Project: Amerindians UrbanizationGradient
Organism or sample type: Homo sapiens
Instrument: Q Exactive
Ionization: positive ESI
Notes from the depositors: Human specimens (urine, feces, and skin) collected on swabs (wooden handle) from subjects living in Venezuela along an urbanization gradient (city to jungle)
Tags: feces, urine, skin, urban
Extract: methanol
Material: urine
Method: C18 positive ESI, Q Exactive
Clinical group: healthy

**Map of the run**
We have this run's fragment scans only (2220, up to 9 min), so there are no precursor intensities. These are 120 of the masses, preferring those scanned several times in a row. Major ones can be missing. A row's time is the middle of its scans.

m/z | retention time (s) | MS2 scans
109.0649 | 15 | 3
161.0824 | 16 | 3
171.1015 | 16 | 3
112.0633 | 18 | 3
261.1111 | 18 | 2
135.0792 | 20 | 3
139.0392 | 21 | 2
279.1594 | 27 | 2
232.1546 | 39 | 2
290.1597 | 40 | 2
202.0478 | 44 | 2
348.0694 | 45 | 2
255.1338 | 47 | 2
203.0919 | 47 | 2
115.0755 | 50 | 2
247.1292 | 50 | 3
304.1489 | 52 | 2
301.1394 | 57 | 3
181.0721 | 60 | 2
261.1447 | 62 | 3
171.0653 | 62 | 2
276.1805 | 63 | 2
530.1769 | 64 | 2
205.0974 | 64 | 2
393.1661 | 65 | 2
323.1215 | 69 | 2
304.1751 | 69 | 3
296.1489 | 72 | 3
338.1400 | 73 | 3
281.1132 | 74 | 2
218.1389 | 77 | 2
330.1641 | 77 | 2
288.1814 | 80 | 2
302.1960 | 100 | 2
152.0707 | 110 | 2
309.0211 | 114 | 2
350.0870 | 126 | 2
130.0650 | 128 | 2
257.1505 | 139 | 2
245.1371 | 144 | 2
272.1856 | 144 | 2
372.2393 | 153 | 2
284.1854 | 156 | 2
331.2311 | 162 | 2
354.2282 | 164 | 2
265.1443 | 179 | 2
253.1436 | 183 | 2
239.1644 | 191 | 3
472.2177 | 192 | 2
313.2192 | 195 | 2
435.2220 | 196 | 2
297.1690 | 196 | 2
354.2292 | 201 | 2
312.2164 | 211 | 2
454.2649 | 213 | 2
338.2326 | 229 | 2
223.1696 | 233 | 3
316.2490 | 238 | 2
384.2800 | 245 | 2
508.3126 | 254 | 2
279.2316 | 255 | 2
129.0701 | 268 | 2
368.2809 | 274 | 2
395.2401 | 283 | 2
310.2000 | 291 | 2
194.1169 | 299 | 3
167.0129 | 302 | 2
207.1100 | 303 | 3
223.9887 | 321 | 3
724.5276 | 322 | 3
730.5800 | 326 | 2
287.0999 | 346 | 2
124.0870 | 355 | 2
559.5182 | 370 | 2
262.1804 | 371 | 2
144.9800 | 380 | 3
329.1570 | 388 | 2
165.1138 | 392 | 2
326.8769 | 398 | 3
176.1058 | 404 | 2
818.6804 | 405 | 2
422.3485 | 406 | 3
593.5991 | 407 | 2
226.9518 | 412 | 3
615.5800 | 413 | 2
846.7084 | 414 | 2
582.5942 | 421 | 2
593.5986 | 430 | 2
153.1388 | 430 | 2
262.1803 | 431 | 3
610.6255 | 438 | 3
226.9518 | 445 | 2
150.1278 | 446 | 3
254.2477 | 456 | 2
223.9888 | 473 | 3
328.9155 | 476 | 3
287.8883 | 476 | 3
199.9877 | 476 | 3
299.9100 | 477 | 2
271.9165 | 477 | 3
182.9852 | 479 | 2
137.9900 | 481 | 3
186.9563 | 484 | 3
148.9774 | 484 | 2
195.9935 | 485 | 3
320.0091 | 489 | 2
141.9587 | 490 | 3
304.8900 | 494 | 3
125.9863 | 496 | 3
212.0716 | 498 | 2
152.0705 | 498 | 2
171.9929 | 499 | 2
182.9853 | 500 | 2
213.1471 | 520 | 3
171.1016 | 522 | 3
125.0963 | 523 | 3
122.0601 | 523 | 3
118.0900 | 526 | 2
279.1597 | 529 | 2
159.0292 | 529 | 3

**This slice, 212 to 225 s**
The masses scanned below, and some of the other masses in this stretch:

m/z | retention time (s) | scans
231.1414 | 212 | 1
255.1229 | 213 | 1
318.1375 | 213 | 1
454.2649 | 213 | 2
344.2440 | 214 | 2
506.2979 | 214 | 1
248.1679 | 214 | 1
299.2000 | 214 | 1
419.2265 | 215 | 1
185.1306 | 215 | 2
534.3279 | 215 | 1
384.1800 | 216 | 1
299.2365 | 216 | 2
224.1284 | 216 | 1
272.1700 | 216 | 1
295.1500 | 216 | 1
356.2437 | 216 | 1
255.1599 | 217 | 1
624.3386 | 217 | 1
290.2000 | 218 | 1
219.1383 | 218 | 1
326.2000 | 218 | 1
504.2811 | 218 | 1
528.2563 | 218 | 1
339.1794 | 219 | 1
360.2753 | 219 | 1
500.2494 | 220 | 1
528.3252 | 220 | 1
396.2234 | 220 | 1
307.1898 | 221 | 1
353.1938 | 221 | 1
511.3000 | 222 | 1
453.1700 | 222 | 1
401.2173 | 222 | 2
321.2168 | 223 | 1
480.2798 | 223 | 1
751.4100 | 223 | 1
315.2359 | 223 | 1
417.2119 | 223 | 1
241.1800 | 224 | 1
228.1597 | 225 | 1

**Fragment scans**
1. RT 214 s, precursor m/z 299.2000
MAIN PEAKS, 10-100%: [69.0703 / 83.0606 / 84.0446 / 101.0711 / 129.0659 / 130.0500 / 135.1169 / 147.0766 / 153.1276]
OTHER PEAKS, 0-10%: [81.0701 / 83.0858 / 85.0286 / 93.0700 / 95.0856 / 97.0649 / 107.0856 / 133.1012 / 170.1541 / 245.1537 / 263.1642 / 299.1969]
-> Small ions: 153.1276 C10H17O+, 135.1169 C10H15+, 84.0446 C4H6NO+, 83.0606 C4H7N2+, 69.0703 C5H9+. Often a marker: 84.0446 (glutamate or glutamine fragment); isomers are possible.

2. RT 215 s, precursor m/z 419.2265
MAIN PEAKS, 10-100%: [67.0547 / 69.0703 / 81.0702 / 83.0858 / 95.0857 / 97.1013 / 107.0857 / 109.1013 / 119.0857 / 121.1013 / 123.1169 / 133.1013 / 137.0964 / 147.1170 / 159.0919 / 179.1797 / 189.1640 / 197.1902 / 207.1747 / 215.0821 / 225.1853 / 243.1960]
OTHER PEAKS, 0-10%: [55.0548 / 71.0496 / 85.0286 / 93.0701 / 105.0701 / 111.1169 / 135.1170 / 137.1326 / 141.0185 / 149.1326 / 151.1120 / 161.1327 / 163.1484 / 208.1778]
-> Ion C20H35O9+, likely [M+H]+ of C20H34O9; structure open.

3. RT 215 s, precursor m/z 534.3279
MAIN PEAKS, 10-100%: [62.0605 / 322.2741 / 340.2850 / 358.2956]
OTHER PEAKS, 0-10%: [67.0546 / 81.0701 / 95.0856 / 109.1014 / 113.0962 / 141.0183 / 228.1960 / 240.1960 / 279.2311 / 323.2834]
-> Ion C26H48NO10+, likely [M+H]+ of C26H47NO10; structure open.

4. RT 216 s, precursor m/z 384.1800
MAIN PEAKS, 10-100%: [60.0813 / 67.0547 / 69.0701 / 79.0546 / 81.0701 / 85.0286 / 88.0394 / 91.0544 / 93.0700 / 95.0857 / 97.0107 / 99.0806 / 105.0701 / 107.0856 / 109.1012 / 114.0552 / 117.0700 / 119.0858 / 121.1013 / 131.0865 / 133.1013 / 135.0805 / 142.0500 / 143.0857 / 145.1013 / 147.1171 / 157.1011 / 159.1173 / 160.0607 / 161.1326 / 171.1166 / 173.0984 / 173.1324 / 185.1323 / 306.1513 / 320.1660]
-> Ion formula probably C17H31NNaO5S+. This ion alone may not settle the call.

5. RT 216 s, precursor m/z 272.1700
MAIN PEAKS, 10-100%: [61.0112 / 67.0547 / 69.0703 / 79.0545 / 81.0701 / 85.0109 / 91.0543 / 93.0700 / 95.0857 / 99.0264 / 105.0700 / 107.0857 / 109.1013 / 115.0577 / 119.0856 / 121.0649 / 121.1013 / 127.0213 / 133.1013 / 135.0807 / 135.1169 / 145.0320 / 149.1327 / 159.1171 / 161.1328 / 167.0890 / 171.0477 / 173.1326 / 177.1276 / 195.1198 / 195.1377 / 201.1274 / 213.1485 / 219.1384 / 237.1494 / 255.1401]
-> Small ions: 149.1327 C11H17+, 109.1013 C8H13+, 93.0700 C7H9+, 81.0701 C6H9+, 67.0547 C5H7+.

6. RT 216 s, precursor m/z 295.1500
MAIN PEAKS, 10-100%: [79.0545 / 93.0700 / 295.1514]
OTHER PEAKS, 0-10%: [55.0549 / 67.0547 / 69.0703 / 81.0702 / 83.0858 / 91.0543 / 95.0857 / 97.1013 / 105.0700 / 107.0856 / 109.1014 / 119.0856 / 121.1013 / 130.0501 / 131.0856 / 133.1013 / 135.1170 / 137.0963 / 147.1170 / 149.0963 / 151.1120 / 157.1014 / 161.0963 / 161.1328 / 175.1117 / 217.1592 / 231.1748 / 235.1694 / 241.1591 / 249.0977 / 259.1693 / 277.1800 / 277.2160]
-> Ion formula probably C14H24NaO5+. This ion alone may not settle the call.

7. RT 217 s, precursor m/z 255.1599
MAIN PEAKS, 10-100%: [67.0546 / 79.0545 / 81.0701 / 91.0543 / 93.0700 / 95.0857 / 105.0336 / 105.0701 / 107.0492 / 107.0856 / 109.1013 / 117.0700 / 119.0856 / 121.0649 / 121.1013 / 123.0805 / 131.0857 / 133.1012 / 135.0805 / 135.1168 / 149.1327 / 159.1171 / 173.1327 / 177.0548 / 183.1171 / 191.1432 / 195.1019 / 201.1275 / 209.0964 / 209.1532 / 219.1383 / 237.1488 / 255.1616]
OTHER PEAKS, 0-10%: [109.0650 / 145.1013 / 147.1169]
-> Assigned ions: 219.1383 C14H19O2+, 201.1275 C14H17O+, 173.1327 C13H17+, 105.0336 C7H5O+. The ion is C14H23O4+.

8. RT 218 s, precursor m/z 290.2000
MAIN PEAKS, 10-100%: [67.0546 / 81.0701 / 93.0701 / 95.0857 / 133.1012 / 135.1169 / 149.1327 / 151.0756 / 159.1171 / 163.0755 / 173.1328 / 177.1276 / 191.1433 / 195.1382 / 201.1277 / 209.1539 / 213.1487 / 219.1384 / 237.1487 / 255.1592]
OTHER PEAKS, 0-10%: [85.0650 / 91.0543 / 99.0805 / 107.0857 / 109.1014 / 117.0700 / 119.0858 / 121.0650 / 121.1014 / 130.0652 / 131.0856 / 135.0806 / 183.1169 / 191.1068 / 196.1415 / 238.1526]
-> Small ions: 109.1014 C8H13+, 95.0857 C7H11+, 85.0650 C5H9O+, 81.0701 C6H9+, 67.0546 C5H7+.

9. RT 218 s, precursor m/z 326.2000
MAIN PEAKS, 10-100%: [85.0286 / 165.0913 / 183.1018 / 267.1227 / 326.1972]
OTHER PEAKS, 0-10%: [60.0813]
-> Small ions: 85.0286 C4H5O2+, 60.0813 C3H10N+. Often a marker: 85.0286 (the acylcarnitine marker); isomers are possible.

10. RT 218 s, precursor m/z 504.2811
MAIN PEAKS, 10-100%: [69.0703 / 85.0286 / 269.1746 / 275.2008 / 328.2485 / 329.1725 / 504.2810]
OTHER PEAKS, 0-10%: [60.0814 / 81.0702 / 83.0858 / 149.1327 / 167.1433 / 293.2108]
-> Ion formula probably C24H42NO10+. This scan alone may not settle the call.

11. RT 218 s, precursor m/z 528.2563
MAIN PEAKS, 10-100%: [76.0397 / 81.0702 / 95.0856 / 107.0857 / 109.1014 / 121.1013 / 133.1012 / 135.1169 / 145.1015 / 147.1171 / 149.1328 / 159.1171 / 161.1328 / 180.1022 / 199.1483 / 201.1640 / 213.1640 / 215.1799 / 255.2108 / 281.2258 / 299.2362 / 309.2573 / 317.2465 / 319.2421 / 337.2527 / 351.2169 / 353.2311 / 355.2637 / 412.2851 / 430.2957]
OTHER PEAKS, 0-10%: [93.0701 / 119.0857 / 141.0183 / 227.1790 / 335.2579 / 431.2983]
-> Small ions: 159.1171 C12H15+, 147.1171 C11H15+, 145.1015 C11H13+, 107.0857 C8H11+, 81.0702 C6H9+.

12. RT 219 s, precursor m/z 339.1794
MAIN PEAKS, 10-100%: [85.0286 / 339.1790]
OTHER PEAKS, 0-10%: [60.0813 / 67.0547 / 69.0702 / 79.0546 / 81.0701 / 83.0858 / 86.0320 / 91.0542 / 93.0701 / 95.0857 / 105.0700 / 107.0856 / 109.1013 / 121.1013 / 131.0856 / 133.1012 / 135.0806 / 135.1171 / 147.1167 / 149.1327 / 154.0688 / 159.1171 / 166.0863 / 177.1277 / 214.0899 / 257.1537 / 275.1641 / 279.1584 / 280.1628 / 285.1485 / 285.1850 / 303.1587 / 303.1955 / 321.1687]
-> Ion formula probably C16H28NaO6+.

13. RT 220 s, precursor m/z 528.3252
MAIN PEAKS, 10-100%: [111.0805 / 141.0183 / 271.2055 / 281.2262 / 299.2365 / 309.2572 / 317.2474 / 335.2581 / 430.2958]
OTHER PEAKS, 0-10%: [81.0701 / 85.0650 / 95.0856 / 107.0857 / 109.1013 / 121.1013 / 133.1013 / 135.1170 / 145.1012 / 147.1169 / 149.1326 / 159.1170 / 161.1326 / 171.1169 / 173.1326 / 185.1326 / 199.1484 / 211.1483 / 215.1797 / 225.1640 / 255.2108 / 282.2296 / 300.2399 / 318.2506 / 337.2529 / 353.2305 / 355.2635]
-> Small ions: 161.1326 C12H17+, 159.1170 C12H15+, 147.1169 C11H15+, 85.0650 C5H9O+, 81.0701 C6H9+.

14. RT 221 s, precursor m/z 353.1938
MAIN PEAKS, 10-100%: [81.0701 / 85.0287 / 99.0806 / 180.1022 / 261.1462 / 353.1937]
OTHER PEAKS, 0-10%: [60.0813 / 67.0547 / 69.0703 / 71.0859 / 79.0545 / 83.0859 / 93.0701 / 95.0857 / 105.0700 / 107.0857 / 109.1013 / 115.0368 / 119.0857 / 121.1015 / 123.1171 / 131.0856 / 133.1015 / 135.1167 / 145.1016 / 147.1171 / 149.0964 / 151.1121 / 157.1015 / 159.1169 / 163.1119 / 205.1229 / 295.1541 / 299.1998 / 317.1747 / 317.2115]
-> Tentative formulas, best first: C14H29N2O8+ 0.10. Small ions: 151.1121 C10H15O+, 109.1013 C8H13+, 99.0806 C6H11O+, 85.0287 C4H5O2+, 81.0701 C6H9+. Often a marker: 85.0287 (the acylcarnitine marker); isomers are possible.

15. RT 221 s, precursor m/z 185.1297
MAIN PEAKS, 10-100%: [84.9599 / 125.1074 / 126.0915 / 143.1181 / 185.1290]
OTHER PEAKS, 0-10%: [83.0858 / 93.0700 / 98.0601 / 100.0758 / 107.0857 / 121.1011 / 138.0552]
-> Peaks explained: 143.1181 C7H15N2O+, 126.0915 C7H12NO+, 125.1074 C7H13N2+, 107.0857 C8H11+, 100.0758 C5H10NO+, 83.0858 C6H11+. Ion C9H17N2O2+, likely [M+H]+ of C9H16N2O2; structure open.
Structure candidates for C9H16N2O2 [M+H]+, most likely first: N-[3-(2-oxopyrrolidin-1-yl)propyl]acetamide, CC(=O)NCCCN1CCCC1=O: 0.35 | not listed: 0.65

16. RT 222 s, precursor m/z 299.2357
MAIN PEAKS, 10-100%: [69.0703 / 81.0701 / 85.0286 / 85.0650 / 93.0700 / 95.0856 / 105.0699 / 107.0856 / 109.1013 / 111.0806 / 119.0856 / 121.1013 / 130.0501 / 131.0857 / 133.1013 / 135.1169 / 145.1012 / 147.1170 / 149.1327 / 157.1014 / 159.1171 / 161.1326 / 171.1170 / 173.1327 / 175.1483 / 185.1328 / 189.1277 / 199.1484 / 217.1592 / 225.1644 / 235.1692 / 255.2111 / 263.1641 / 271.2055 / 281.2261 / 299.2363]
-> The ion is C21H31O+.

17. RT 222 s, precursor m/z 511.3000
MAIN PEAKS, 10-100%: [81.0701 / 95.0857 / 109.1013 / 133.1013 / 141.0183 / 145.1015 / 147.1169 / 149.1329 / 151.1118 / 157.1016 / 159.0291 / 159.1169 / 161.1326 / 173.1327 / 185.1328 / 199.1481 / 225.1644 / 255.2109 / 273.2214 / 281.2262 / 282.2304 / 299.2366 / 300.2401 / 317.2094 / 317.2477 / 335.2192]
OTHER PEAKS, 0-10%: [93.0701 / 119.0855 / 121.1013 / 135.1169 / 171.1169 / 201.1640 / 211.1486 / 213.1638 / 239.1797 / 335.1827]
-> Tentative formulas, best first: C26H43N2O8+ 0.13. Small ions: 159.1169 C12H15+, 147.1169 C11H15+, 133.1013 C10H13+, 95.0857 C7H11+, 81.0701 C6H9+.

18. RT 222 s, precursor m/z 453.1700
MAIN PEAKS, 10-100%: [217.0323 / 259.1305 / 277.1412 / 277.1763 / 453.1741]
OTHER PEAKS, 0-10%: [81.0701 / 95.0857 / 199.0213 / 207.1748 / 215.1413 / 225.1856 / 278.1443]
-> No annotation.

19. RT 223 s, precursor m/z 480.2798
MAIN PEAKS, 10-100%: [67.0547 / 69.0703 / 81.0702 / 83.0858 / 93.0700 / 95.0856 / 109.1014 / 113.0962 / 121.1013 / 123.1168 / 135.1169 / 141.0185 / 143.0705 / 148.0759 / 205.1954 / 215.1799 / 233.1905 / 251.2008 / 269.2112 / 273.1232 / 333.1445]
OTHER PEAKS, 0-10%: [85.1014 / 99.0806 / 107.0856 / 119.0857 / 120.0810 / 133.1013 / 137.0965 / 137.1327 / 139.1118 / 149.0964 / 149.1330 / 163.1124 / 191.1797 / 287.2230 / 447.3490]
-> Ion formula probably C22H42NO10+. This scan alone may not settle the call.

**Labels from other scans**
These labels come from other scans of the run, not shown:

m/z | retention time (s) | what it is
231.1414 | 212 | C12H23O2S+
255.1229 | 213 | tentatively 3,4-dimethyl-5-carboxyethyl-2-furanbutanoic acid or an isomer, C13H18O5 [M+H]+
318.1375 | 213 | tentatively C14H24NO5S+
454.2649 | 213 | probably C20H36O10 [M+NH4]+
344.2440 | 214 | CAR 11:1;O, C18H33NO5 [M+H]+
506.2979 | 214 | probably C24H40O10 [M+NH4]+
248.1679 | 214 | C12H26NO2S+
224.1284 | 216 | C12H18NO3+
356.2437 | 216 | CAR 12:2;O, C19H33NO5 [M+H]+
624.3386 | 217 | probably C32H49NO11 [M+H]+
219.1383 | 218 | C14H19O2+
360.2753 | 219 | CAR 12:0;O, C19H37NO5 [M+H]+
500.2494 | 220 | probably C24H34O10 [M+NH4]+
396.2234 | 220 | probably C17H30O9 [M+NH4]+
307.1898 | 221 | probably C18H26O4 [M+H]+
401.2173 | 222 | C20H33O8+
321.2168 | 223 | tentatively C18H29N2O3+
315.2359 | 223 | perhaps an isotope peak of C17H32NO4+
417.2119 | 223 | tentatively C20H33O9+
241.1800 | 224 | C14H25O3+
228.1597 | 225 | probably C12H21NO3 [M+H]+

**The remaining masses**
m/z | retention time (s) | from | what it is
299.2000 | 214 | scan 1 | no label
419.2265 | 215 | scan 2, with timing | probably [M+H-H2O]+ of the molecule that gives 454.2649 (C20H36O10)
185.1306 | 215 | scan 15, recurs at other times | probably C9H16N2O2 [M+H]+ (perhaps background, or a peak's tail)
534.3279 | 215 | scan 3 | probably C26H47NO10 [M+H]+
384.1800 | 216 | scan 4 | tentatively C17H31NNaO5S+
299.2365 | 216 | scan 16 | C21H31O+
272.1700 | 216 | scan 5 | no label
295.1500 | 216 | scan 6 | tentatively C14H24NaO5+
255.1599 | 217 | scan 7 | C14H23O4+
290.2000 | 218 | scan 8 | no label
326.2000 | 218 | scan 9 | no label
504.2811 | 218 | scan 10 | tentatively C24H42NO10+
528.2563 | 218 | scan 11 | no label
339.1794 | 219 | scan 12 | tentatively C16H28NaO6+
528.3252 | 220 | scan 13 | no label
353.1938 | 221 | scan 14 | no label
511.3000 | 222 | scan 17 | no label
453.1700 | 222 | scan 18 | no label
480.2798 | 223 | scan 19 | tentatively C22H42NO10+
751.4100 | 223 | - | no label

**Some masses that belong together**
- At 213 s, 2 masses probably come from one molecule, C20H36O10: 454.2649 [M+NH4]+ and 419.2265 [M+H-H2O]+.